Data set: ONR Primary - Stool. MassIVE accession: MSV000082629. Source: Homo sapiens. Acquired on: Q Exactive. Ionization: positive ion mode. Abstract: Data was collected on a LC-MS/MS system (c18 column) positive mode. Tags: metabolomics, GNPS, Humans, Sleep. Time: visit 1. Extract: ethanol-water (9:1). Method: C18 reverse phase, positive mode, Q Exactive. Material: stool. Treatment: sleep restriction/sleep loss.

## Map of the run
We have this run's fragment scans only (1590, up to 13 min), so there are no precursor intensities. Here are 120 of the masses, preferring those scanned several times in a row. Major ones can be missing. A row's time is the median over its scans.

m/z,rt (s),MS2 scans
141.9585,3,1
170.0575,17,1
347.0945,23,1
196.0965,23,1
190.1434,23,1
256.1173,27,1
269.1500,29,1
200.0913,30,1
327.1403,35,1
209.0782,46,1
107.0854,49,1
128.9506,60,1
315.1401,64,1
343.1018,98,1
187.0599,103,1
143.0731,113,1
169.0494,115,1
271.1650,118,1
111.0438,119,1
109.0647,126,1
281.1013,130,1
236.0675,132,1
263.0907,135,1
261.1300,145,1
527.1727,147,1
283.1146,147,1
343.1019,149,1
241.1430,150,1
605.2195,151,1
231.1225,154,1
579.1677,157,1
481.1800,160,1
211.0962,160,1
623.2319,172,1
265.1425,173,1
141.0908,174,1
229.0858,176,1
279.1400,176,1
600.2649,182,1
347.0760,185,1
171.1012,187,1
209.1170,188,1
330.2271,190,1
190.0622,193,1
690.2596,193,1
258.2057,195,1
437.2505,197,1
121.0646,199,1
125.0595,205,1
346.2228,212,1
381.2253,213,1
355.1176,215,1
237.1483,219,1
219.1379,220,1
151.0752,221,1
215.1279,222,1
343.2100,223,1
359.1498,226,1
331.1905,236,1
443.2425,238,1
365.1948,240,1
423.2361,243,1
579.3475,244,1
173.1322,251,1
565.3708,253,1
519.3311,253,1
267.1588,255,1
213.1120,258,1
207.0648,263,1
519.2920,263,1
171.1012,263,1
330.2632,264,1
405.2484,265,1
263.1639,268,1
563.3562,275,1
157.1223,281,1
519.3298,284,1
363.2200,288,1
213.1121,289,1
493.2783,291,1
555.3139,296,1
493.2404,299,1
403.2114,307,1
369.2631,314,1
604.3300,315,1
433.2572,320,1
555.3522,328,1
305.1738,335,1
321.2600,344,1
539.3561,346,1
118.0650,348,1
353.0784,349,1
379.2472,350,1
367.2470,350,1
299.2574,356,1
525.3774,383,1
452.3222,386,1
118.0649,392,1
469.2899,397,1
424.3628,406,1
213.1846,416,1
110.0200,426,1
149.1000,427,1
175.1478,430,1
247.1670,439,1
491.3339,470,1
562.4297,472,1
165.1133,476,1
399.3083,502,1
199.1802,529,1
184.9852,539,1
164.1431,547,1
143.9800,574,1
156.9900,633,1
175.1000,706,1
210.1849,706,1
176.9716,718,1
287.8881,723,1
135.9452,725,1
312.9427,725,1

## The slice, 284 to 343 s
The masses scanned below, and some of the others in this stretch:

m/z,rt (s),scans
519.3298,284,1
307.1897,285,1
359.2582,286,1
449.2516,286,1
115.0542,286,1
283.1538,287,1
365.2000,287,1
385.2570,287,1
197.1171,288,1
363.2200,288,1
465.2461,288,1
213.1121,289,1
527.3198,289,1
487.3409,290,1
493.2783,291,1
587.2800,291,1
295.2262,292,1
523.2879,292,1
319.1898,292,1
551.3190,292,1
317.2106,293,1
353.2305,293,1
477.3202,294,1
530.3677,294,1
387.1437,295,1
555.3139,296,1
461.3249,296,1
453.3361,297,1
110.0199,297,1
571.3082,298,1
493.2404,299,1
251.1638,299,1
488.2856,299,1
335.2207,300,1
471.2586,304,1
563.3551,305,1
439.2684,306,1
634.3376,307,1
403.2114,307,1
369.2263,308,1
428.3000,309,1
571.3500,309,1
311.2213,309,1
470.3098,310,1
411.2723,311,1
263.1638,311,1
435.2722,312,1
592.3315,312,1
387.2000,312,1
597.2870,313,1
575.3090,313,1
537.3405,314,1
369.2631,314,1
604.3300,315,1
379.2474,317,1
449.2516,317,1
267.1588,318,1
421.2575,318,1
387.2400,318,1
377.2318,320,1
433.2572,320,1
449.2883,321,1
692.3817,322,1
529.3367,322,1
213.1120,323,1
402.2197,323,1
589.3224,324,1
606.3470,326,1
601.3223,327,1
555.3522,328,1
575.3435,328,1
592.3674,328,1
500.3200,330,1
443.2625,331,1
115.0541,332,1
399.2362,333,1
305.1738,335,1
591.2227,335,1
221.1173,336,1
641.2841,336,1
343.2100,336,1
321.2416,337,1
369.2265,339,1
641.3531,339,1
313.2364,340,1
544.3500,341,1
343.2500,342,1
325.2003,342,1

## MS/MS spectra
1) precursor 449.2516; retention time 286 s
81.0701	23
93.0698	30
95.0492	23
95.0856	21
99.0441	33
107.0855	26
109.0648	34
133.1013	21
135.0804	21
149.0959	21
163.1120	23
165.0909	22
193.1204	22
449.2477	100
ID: Fragments with one fitting formula: 165.0909 C10H13O2+, 163.1120 C11H15O+, 149.0959 C10H13O+, 133.1013 C10H13+, 109.0648 C7H9O+, 107.0855 C8H11+, 99.0441 C5H7O2+, 95.0856 C7H11+, 95.0492 C6H7O+, 93.0698 C7H9+, 81.0701 C6H9+. Candidate ion formulas, none certain: C25H37O7+, score 0.18. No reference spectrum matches. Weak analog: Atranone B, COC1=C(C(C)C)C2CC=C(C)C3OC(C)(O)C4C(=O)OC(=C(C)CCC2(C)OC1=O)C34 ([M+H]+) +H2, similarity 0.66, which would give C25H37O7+.

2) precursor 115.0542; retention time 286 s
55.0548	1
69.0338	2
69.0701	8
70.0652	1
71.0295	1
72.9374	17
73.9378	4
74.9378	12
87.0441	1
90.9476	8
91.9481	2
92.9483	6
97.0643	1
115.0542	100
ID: The ion is C9H7+. Another ion of the same compound would help confirm this.

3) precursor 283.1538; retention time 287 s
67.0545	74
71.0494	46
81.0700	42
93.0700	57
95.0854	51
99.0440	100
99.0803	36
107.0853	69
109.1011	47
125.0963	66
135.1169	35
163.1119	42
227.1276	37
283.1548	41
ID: The ion is C15H23O5+.
Peak assignments: 67.0545 C5H7+; 71.0494 C4H7O+; 81.0700 C6H9+; 93.0700 C7H9+; 95.0854 C7H11+; 99.0440 C5H7O2+; 99.0803 C6H11O+; 107.0853 C8H11+; 109.1011 C8H13+; 125.0963 C8H13O+; 135.1169 C10H15+; 163.1119 C11H15O+; 227.1276 C12H19O4+ (loss of C3H4O); 283.1548 C15H23O5+ precursor

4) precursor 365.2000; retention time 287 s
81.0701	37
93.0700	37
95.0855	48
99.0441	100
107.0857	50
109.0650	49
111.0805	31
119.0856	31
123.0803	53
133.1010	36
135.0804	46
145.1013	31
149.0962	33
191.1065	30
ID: Fragments with one fitting formula: 149.0962 C10H13O+, 145.1013 C11H13+, 133.1010 C10H13+, 119.0856 C9H11+, 111.0805 C7H11O+, 109.0650 C7H9O+, 107.0857 C8H11+, 99.0441 C5H7O2+, 95.0855 C7H11+, 93.0700 C7H9+, 81.0701 C6H9+. Candidate ion formulas, none certain: C18H29N4O2S+, score 0.24. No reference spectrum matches.

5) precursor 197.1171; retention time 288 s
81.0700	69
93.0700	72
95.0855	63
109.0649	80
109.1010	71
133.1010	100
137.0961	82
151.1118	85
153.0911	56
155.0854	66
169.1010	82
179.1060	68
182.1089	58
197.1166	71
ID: Likely formula C11H16O3 ([M+H]+, ion C11H17O3+).
Peak assignments: 81.0700 C6H9+; 93.0700 C7H9+; 95.0855 C7H11+; 109.0649 C7H9O+ (loss of C4H8O2); 109.1010 C8H13+ (loss of C3H4O3); 133.1010 C10H13+ (loss of CH2O2 + H2O); 137.0961 C9H13O+ (loss of C2H4O2); 151.1118 C10H15O+ (loss of CH2O2); 153.0911 C9H13O2+ (loss of C2H4O); 179.1060 C11H15O2+ (loss of H2O); 197.1166 C11H17O3+ precursor

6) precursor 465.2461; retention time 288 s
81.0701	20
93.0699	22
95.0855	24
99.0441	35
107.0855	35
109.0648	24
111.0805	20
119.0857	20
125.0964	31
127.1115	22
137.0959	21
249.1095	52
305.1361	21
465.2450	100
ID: Tentative composition C23H38NaO8+. This scan alone may not settle the call.
Peak assignments: 81.0701 C6H9+; 93.0699 C7H9+; 95.0855 C7H11+; 99.0441 C5H7O2+; 107.0855 C8H11+; 109.0648 C7H9O+; 111.0805 C7H11O+; 119.0857 C9H11+; 125.0964 C8H13O+; 127.1115 C8H15O+; 137.0959 C9H13O+; 249.1095 C12H18NaO4+; 305.1361 C15H22NaO5+; 465.2450 C23H38NaO8+ precursor

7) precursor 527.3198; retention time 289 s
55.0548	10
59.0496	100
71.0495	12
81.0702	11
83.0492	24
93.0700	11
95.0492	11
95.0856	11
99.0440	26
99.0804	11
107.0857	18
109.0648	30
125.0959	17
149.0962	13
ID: Tentative composition C28H47O9+.
Peak assignments: 55.0548 C4H7+; 59.0496 C3H7O+; 71.0495 C4H7O+; 81.0702 C6H9+; 83.0492 C5H7O+; 93.0700 C7H9+; 95.0492 C6H7O+; 95.0856 C7H11+; 99.0440 C5H7O2+; 99.0804 C6H11O+; 107.0857 C8H11+; 109.0648 C7H9O+; 125.0959 C8H13O+; 149.0962 C10H13O+

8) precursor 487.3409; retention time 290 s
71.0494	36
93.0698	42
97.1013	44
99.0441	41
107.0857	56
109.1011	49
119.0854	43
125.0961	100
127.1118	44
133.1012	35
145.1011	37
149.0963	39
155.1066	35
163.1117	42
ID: The ion is C30H47O5+.
Peak assignments: 71.0494 C4H7O+; 93.0698 C7H9+; 97.1013 C7H13+; 99.0441 C5H7O2+; 107.0857 C8H11+; 109.1011 C8H13+; 119.0854 C9H11+; 125.0961 C8H13O+; 127.1118 C8H15O+; 133.1012 C10H13+; 145.1011 C11H13+; 149.0963 C10H13O+; 155.1066 C9H15O2+; 163.1117 C11H15O+

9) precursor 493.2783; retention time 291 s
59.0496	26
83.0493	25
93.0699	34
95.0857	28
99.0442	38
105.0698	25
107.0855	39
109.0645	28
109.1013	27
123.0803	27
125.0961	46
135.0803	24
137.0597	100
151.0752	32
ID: Candidate ion formulas, none certain: C27H41O8+, score 0.78. Under C27H41O8+: peaks explained: 151.0752 C9H11O2+, 137.0597 C8H9O2+, 125.0961 C8H13O+, 109.1013 C8H13+, 109.0645 C7H9O+, 107.0855 C8H11+, 105.0698 C8H9+, 99.0442 C5H7O2+, 95.0857 C7H11+, 93.0699 C7H9+, 83.0493 C5H7O+, 59.0496 C3H7O+. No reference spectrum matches. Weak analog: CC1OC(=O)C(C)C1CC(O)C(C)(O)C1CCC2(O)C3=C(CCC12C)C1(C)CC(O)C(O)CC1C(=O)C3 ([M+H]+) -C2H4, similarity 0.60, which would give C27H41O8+.

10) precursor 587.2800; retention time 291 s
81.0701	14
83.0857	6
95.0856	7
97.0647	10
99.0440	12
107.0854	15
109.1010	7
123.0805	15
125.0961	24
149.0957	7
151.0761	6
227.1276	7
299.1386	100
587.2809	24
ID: Fragments with one fitting formula: 149.0957 C10H13O+, 125.0961 C8H13O+, 109.1010 C8H13+, 107.0854 C8H11+, 99.0440 C5H7O2+, 97.0647 C6H9O+, 95.0856 C7H11+, 83.0857 C6H11+, 81.0701 C6H9+. Formula: undetermined. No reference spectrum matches.

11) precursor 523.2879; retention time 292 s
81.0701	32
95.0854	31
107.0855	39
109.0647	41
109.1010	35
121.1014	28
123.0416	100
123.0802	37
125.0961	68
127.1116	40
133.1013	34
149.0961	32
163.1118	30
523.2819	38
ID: Fragments with one fitting formula: 163.1118 C11H15O+, 149.0961 C10H13O+, 133.1013 C10H13+, 127.1116 C8H15O+, 125.0961 C8H13O+, 109.1010 C8H13+, 109.0647 C7H9O+, 107.0855 C8H11+, 95.0854 C7H11+, 81.0701 C6H9+. Candidate ion formulas, none certain: C26H44NaO9+, score 0.11. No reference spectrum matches.

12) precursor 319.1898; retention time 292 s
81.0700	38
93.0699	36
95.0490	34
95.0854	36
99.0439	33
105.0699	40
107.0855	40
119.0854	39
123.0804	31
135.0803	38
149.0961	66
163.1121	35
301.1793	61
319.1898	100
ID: Likely formula C19H26O4 ([M+H]+, ion C19H27O4+). This scan alone may not settle the call.
Possible structures for C19H26O4 [M+H]+ (probability): Cc1c(C)c2c(c(C)c1O)C=CC(C)(CCCC(C)C(=O)O)O2 (in silico): 0.10; none of these: 0.90
Peak assignments: 81.0700 C6H9+; 93.0699 C7H9+; 95.0490 C6H7O+; 95.0854 C7H11+; 99.0439 C5H7O2+; 105.0699 C8H9+; 107.0855 C8H11+; 119.0854 C9H11+; 149.0961 C10H13O+; 163.1121 C11H15O+; 301.1793 C19H25O3+ (loss of H2O); 319.1898 C19H27O4+ precursor

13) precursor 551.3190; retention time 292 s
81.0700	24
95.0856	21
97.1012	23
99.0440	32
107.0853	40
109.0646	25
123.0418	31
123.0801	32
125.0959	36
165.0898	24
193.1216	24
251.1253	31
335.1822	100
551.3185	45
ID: Fragments with one fitting formula: 125.0959 C8H13O+, 109.0646 C7H9O+, 107.0853 C8H11+, 99.0440 C5H7O2+, 97.1012 C7H13+, 95.0856 C7H11+, 81.0700 C6H9+. Candidate ion formulas, none certain: C28H48NaO9+, score 0.09. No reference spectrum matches.

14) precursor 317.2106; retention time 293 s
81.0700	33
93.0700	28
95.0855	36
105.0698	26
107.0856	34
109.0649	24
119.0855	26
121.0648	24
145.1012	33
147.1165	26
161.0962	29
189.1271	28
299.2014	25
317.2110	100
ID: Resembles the [M+H-2H2O]+ spectrum of Dihydroartemisinin (CC1CCC2C(C)C(O)OC3OC4(C)CCC1C32OO4, m/z 249.1485); the precursor differs by +C5H8. Ion formula C20H29O3+. The formula is firmer than the structure.
Peak assignments: 81.0700 C6H9+; 93.0700 C7H9+; 95.0855 C7H11+; 105.0698 C8H9+; 107.0856 C8H11+; 109.0649 C7H9O+; 119.0855 C9H11+; 121.0648 C8H9O+; 145.1012 C11H13+; 147.1165 C11H15+; 161.0962 C11H13O+; 189.1271 C13H17O+; 299.2014 C20H27O2+ (loss of H2O); 317.2110 C20H29O3+ precursor

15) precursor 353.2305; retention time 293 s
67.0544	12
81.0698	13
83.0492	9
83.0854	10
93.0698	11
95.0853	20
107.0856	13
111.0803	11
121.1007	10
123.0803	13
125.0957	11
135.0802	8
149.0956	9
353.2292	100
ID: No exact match. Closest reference: Sterebin A, CC(=O)C=CC1C(C)(O)C(O)C(O)C2C(C)(C)CCCC21C ([M+H]+ 311.2217), shifted by +42.0106 (+C2H2O). Formula C20H32O5, [M+H]+. The scaffold is a hypothesis.
Peak assignments: 67.0544 C5H7+; 81.0698 C6H9+; 83.0492 C5H7O+; 83.0854 C6H11+; 93.0698 C7H9+; 95.0853 C7H11+; 107.0856 C8H11+; 111.0803 C7H11O+; 125.0957 C8H13O+; 149.0956 C10H13O+; 353.2292 C20H33O5+ precursor

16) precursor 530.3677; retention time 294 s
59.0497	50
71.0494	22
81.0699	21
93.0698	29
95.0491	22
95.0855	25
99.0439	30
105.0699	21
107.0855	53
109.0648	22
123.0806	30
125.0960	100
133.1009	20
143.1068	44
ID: Likely formula C28H48O8 ([M+NH4]+, ion C28H52NO8+).
Peak assignments: 59.0497 C3H7O+; 71.0494 C4H7O+; 81.0699 C6H9+; 93.0698 C7H9+; 95.0491 C6H7O+; 95.0855 C7H11+; 99.0439 C5H7O2+; 105.0699 C8H9+; 107.0855 C8H11+; 109.0648 C7H9O+; 125.0960 C8H13O+; 133.1009 C10H13+; 143.1068 C8H15O2+

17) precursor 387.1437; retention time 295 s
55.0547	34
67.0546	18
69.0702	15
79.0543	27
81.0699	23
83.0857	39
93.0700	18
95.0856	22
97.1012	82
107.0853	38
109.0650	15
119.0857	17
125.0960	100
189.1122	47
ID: Candidate ion formulas, none certain: C21H23O7+, score 0.86. Under C21H23O7+: fragment formulas: 189.1122 C9H17O4+, 125.0960 C8H13O+, 119.0857 C9H11+, 109.0650 C7H9O+, 107.0853 C8H11+, 97.1012 C7H13+, 95.0856 C7H11+, 93.0700 C7H9+, 83.0857 C6H11+, 81.0699 C6H9+, 79.0543 C6H7+, 69.0702 C5H9+, 67.0546 C5H7+, 55.0547 C4H7+. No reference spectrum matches.

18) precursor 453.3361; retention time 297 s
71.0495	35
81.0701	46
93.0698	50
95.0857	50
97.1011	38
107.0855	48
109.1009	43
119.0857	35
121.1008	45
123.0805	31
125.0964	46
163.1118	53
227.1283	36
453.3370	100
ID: The ion is C30H45O3+.
Peak assignments: 71.0495 C4H7O+; 81.0701 C6H9+; 93.0698 C7H9+; 95.0857 C7H11+; 97.1011 C7H13+; 107.0855 C8H11+; 109.1009 C8H13+; 119.0857 C9H11+; 125.0964 C8H13O+; 163.1118 C11H15O+; 453.3370 C30H45O3+ precursor

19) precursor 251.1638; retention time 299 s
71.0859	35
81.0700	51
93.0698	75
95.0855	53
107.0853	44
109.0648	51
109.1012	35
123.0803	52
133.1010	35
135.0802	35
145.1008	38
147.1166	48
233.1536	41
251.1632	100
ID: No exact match. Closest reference: FA 18:3;O2 ([M+H-H2O]+ 293.2111), shifted by -42.0470 (-C3H6). That gives C15H23O3+. Treat the relationship as a lead only.
Peak assignments: 81.0700 C6H9+; 93.0698 C7H9+; 95.0855 C7H11+; 107.0853 C8H11+; 109.0648 C7H9O+; 109.1012 C8H13+; 133.1010 C10H13+; 145.1008 C11H13+; 147.1166 C11H15+; 233.1536 C15H21O2+ (loss of H2O); 251.1632 C15H23O3+ precursor

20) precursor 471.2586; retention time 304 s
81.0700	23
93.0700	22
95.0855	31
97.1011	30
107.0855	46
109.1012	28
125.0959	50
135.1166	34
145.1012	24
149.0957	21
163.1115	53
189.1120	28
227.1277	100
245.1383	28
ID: Tentative composition C24H39O9+.
Peak assignments: 81.0700 C6H9+; 93.0700 C7H9+; 95.0855 C7H11+; 97.1011 C7H13+; 107.0855 C8H11+; 109.1012 C8H13+; 125.0959 C8H13O+; 135.1166 C10H15+; 145.1012 C11H13+; 149.0957 C10H13O+; 163.1115 C11H15O+; 189.1120 C9H17O4+; 227.1277 C12H19O4+; 245.1383 C12H21O5+

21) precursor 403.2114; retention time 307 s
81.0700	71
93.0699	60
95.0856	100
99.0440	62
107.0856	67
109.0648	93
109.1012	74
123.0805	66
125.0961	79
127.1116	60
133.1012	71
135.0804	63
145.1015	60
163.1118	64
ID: Tentative composition C23H31O6+.
Possible structures for C23H30O6 [M+H]+ (probability): Cortisone acetate, CC(=O)OCC(=O)C1(O)CCC2C3CCC4=CC(=O)CCC4(C)C3C(=O)CC21C: 0.26; none of these: 0.74
Peak assignments: 81.0700 C6H9+; 93.0699 C7H9+; 95.0856 C7H11+; 99.0440 C5H7O2+; 107.0856 C8H11+; 109.0648 C7H9O+; 109.1012 C8H13+; 125.0961 C8H13O+; 127.1116 C8H15O+; 133.1012 C10H13+; 145.1015 C11H13+; 163.1118 C11H15O+

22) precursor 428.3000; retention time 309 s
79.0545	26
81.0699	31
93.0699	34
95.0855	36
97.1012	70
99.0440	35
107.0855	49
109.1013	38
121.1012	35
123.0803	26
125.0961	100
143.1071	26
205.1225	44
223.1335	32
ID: Tentative composition C23H42NO6+.
Peak assignments: 79.0545 C6H7+; 81.0699 C6H9+; 93.0699 C7H9+; 95.0855 C7H11+; 97.1012 C7H13+; 99.0440 C5H7O2+; 107.0855 C8H11+; 109.1013 C8H13+; 125.0961 C8H13O+; 143.1071 C8H15O2+; 205.1225 C13H17O2+; 223.1335 C13H19O3+

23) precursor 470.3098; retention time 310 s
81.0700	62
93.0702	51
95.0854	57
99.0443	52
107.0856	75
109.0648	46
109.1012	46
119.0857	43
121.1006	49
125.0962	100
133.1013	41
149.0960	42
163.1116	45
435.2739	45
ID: Likely formula C25H40O7 ([M+NH4]+, ion C25H44NO7+).
Peak assignments: 81.0700 C6H9+; 93.0702 C7H9+; 95.0854 C7H11+; 99.0443 C5H7O2+; 107.0856 C8H11+; 109.0648 C7H9O+; 109.1012 C8H13+; 119.0857 C9H11+; 125.0962 C8H13O+; 133.1013 C10H13+; 149.0960 C10H13O+; 163.1116 C11H15O+; 435.2739 C25H39O6+ (loss of H2O + NH3)

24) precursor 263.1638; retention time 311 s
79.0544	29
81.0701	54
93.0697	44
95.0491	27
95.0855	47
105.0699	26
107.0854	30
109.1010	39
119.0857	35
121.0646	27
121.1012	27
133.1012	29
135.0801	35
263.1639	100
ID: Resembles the [M+H-H2O]+ spectrum of FA 18:3;O2 (m/z 293.2111); the precursor differs by -C2H6. Ion formula C16H23O3+. Treat the relationship as a lead only.
Peak assignments: 79.0544 C6H7+; 81.0701 C6H9+; 93.0697 C7H9+; 95.0491 C6H7O+; 95.0855 C7H11+; 105.0699 C8H9+; 107.0854 C8H11+; 109.1010 C8H13+; 119.0857 C9H11+; 121.0646 C8H9O+; 133.1012 C10H13+; 263.1639 C16H23O3+ precursor

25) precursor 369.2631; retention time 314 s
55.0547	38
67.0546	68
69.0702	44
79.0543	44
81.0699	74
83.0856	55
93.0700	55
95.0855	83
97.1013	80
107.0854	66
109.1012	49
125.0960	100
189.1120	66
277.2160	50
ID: The ion is C21H37O5+.
Peak assignments: 55.0547 C4H7+; 67.0546 C5H7+; 69.0702 C5H9+; 79.0543 C6H7+; 81.0699 C6H9+; 83.0856 C6H11+; 93.0700 C7H9+; 95.0855 C7H11+; 97.1013 C7H13+; 107.0854 C8H11+; 109.1012 C8H13+; 125.0960 C8H13O+; 189.1120 C9H17O4+; 277.2160 C18H29O2+ (loss of C3H8O3)

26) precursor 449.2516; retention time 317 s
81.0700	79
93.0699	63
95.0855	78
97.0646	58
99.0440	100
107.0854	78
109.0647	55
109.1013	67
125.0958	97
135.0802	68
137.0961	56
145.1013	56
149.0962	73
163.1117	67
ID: Best formula C25H36O7 as [M+H]+; not identified further.
Peak assignments: 81.0700 C6H9+; 93.0699 C7H9+; 95.0855 C7H11+; 97.0646 C6H9O+; 99.0440 C5H7O2+; 107.0854 C8H11+; 109.0647 C7H9O+; 109.1013 C8H13+; 125.0958 C8H13O+; 137.0961 C9H13O+; 145.1013 C11H13+; 149.0962 C10H13O+; 163.1117 C11H15O+

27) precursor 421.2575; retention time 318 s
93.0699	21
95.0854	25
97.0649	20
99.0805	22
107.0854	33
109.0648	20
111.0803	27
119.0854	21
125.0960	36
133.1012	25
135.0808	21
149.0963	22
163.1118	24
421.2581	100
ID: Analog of Gamabufotalin (CC12CCC(O)CC1CCC1C2C(O)CC2(C)C(c3ccc(=O)oc3)CCC12O); mass difference +18.0106, +H2O. That gives C24H37O6+. Treat the relationship as a lead only.
Peak assignments: 93.0699 C7H9+; 95.0854 C7H11+; 97.0649 C6H9O+; 99.0805 C6H11O+; 107.0854 C8H11+; 109.0648 C7H9O+; 111.0803 C7H11O+; 119.0854 C9H11+; 125.0960 C8H13O+; 133.1012 C10H13+; 149.0963 C10H13O+; 163.1118 C11H15O+; 421.2581 C24H37O6+ precursor

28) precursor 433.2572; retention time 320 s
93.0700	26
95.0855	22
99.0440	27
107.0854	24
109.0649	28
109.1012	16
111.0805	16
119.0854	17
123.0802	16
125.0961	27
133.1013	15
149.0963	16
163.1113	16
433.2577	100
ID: The ion is C25H37O6+.
Peak assignments: 93.0700 C7H9+; 95.0855 C7H11+; 99.0440 C5H7O2+; 107.0854 C8H11+; 109.0649 C7H9O+; 109.1012 C8H13+; 111.0805 C7H11O+; 119.0854 C9H11+; 125.0961 C8H13O+; 133.1013 C10H13+; 149.0963 C10H13O+; 163.1113 C11H15O+; 433.2577 C25H37O6+ precursor

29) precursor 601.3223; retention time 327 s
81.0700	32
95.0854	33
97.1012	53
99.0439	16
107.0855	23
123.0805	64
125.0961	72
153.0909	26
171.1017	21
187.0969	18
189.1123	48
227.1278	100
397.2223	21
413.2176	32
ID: Likely formula C30H48O12 ([M+H]+, ion C30H49O12+).
Peak assignments: 81.0700 C6H9+; 95.0854 C7H11+; 97.1012 C7H13+; 99.0439 C5H7O2+; 107.0855 C8H11+; 125.0961 C8H13O+; 153.0909 C9H13O2+; 171.1017 C9H15O3+; 187.0969 C9H15O4+; 189.1123 C9H17O4+; 227.1278 C12H19O4+; 397.2223 C21H33O7+; 413.2176 C21H33O8+

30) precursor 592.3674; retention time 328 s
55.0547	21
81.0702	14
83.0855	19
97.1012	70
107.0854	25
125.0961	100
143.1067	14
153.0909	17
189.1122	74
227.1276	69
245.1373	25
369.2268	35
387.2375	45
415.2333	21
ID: Likely formula C29H50O11 ([M+NH4]+, ion C29H54NO11+).
Peak assignments: 55.0547 C4H7+; 81.0702 C6H9+; 83.0855 C6H11+; 97.1012 C7H13+; 107.0854 C8H11+; 125.0961 C8H13O+; 143.1067 C8H15O2+; 153.0909 C9H13O2+; 189.1122 C9H17O4+; 227.1276 C12H19O4+; 245.1373 C12H21O5+; 369.2268 C20H33O6+; 387.2375 C20H35O7+; 415.2333 C21H35O8+

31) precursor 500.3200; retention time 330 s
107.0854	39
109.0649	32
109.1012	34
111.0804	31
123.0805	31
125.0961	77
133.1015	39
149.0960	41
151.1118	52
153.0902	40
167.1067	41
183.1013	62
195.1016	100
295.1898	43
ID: Likely formula C26H42O8 ([M+NH4]+, ion C26H46NO8+).
Peak assignments: 107.0854 C8H11+; 109.0649 C7H9O+; 109.1012 C8H13+; 111.0804 C7H11O+; 125.0961 C8H13O+; 133.1015 C10H13+; 149.0960 C10H13O+; 151.1118 C10H15O+; 153.0902 C9H13O2+; 167.1067 C10H15O2+; 183.1013 C10H15O3+; 195.1016 C11H15O3+; 295.1898 C17H27O4+

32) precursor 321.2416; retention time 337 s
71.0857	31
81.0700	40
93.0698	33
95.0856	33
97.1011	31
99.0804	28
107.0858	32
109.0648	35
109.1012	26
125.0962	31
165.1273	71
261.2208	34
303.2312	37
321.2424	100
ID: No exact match. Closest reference: FA 18:3;O2 ([M+H-H2O]+ 293.2111), shifted by +28.0313 (+C2H4). Ion formula C20H33O3+. The scaffold is a hypothesis.
Peak assignments: 81.0700 C6H9+; 93.0698 C7H9+; 95.0856 C7H11+; 97.1011 C7H13+; 99.0804 C6H11O+; 107.0858 C8H11+; 109.0648 C7H9O+; 109.1012 C8H13+; 125.0962 C8H13O+; 165.1273 C11H17O+; 303.2312 C20H31O2+ (loss of H2O); 321.2424 C20H33O3+ precursor

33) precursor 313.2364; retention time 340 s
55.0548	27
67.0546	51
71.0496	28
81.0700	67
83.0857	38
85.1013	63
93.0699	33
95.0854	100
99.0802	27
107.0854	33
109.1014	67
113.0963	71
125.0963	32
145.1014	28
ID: The ion is C18H33O4+.
Peak assignments: 55.0548 C4H7+; 67.0546 C5H7+; 71.0496 C4H7O+; 81.0700 C6H9+; 83.0857 C6H11+; 85.1013 C6H13+; 93.0699 C7H9+; 95.0854 C7H11+; 99.0802 C6H11O+; 107.0854 C8H11+; 109.1014 C8H13+; 113.0963 C7H13O+; 125.0963 C8H13O+; 145.1014 C11H13+

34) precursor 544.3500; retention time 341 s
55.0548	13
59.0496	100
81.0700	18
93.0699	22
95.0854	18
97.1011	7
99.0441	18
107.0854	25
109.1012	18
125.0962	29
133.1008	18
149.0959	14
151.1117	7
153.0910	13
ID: Likely formula C28H46O9 ([M+NH4]+, ion C28H50NO9+).
Peak assignments: 55.0548 C4H7+; 59.0496 C3H7O+; 81.0700 C6H9+; 93.0699 C7H9+; 95.0854 C7H11+; 97.1011 C7H13+; 99.0441 C5H7O2+; 107.0854 C8H11+; 109.1012 C8H13+; 125.0962 C8H13O+; 133.1008 C10H13+; 149.0959 C10H13O+; 151.1117 C10H15O+; 153.0910 C9H13O2+

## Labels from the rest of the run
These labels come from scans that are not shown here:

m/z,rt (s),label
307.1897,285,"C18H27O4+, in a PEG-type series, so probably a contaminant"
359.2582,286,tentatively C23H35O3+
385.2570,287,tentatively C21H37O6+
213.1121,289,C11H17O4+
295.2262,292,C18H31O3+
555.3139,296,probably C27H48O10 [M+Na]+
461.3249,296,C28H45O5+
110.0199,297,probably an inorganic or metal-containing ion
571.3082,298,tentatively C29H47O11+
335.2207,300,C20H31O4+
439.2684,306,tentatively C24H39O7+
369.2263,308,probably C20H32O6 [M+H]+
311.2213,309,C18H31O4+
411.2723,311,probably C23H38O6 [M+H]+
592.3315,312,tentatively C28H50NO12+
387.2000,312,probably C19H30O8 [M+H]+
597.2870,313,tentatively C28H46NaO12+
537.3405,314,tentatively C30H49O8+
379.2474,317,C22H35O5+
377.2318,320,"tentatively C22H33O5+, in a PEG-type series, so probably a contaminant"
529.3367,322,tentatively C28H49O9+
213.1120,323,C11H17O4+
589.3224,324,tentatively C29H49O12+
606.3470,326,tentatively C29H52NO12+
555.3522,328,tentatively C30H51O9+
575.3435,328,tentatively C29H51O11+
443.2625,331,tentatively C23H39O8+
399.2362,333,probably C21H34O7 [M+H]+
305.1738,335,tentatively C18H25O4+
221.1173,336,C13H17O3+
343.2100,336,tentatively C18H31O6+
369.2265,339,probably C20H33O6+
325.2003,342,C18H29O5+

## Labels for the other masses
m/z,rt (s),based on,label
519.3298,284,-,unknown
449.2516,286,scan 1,unknown
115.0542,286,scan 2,probably C9H7+
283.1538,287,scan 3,C15H23O5+
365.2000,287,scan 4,unknown
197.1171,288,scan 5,probably C11H16O3 [M+H]+
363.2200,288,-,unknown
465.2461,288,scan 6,tentatively C23H38NaO8+
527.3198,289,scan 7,tentatively C28H47O9+
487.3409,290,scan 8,C30H47O5+
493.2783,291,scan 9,unknown
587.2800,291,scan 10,unknown
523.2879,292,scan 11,unknown
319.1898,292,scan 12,probably C19H26O4 [M+H]+
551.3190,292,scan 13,unknown
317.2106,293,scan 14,C20H29O3+
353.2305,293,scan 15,probably C20H32O5 [M+H]+
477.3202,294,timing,probably [M+H-2H2O]+ of the molecule that gives 530.3677 (C28H48O8)
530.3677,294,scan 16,probably C28H48O8 [M+NH4]+
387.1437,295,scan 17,unknown
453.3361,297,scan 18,C30H45O3+
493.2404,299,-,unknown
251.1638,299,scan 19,C15H23O3+
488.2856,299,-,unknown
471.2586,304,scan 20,tentatively C24H39O9+
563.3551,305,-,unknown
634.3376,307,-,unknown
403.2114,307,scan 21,tentatively C23H31O6+
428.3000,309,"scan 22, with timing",probably [M+NH4]+ of the molecule that gives 411.2723 (C23H38O6)
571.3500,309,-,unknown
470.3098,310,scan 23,probably C25H40O7 [M+NH4]+
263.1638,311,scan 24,"C16H23O3+, in a PEG-type series, so probably a contaminant"
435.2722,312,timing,probably [M+H-H2O]+ of the molecule that gives 470.3098 (C25H40O7)
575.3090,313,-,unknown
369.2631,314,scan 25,C21H37O5+
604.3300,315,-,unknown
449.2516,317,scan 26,probably C25H36O7 [M+H]+
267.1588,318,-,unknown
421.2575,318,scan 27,"C24H37O6+, in a PEG-type series, so probably a contaminant"
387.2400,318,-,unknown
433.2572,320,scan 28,C25H37O6+
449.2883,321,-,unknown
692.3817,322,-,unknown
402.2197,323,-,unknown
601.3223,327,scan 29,probably C30H48O12 [M+H]+
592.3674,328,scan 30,probably C29H50O11 [M+NH4]+
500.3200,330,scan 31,probably C26H42O8 [M+NH4]+
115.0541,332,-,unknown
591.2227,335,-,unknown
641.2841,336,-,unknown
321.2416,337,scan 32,C20H33O3+
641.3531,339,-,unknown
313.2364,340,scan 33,C18H33O4+
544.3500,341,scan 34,probably C28H46O9 [M+NH4]+
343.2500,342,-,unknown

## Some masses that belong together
- At 294 s, 2 masses probably come from one molecule, C28H48O8: 530.3677 [M+NH4]+ and 477.3202 [M+H-2H2O]+.
- At 310 s, 2 masses probably come from one molecule, C25H40O7: 470.3098 [M+NH4]+ and 435.2722 [M+H-H2O]+.
- At 311 s, 2 masses probably come from one molecule, C23H38O6: 411.2723 [M+H]+ and 428.3000 [M+NH4]+.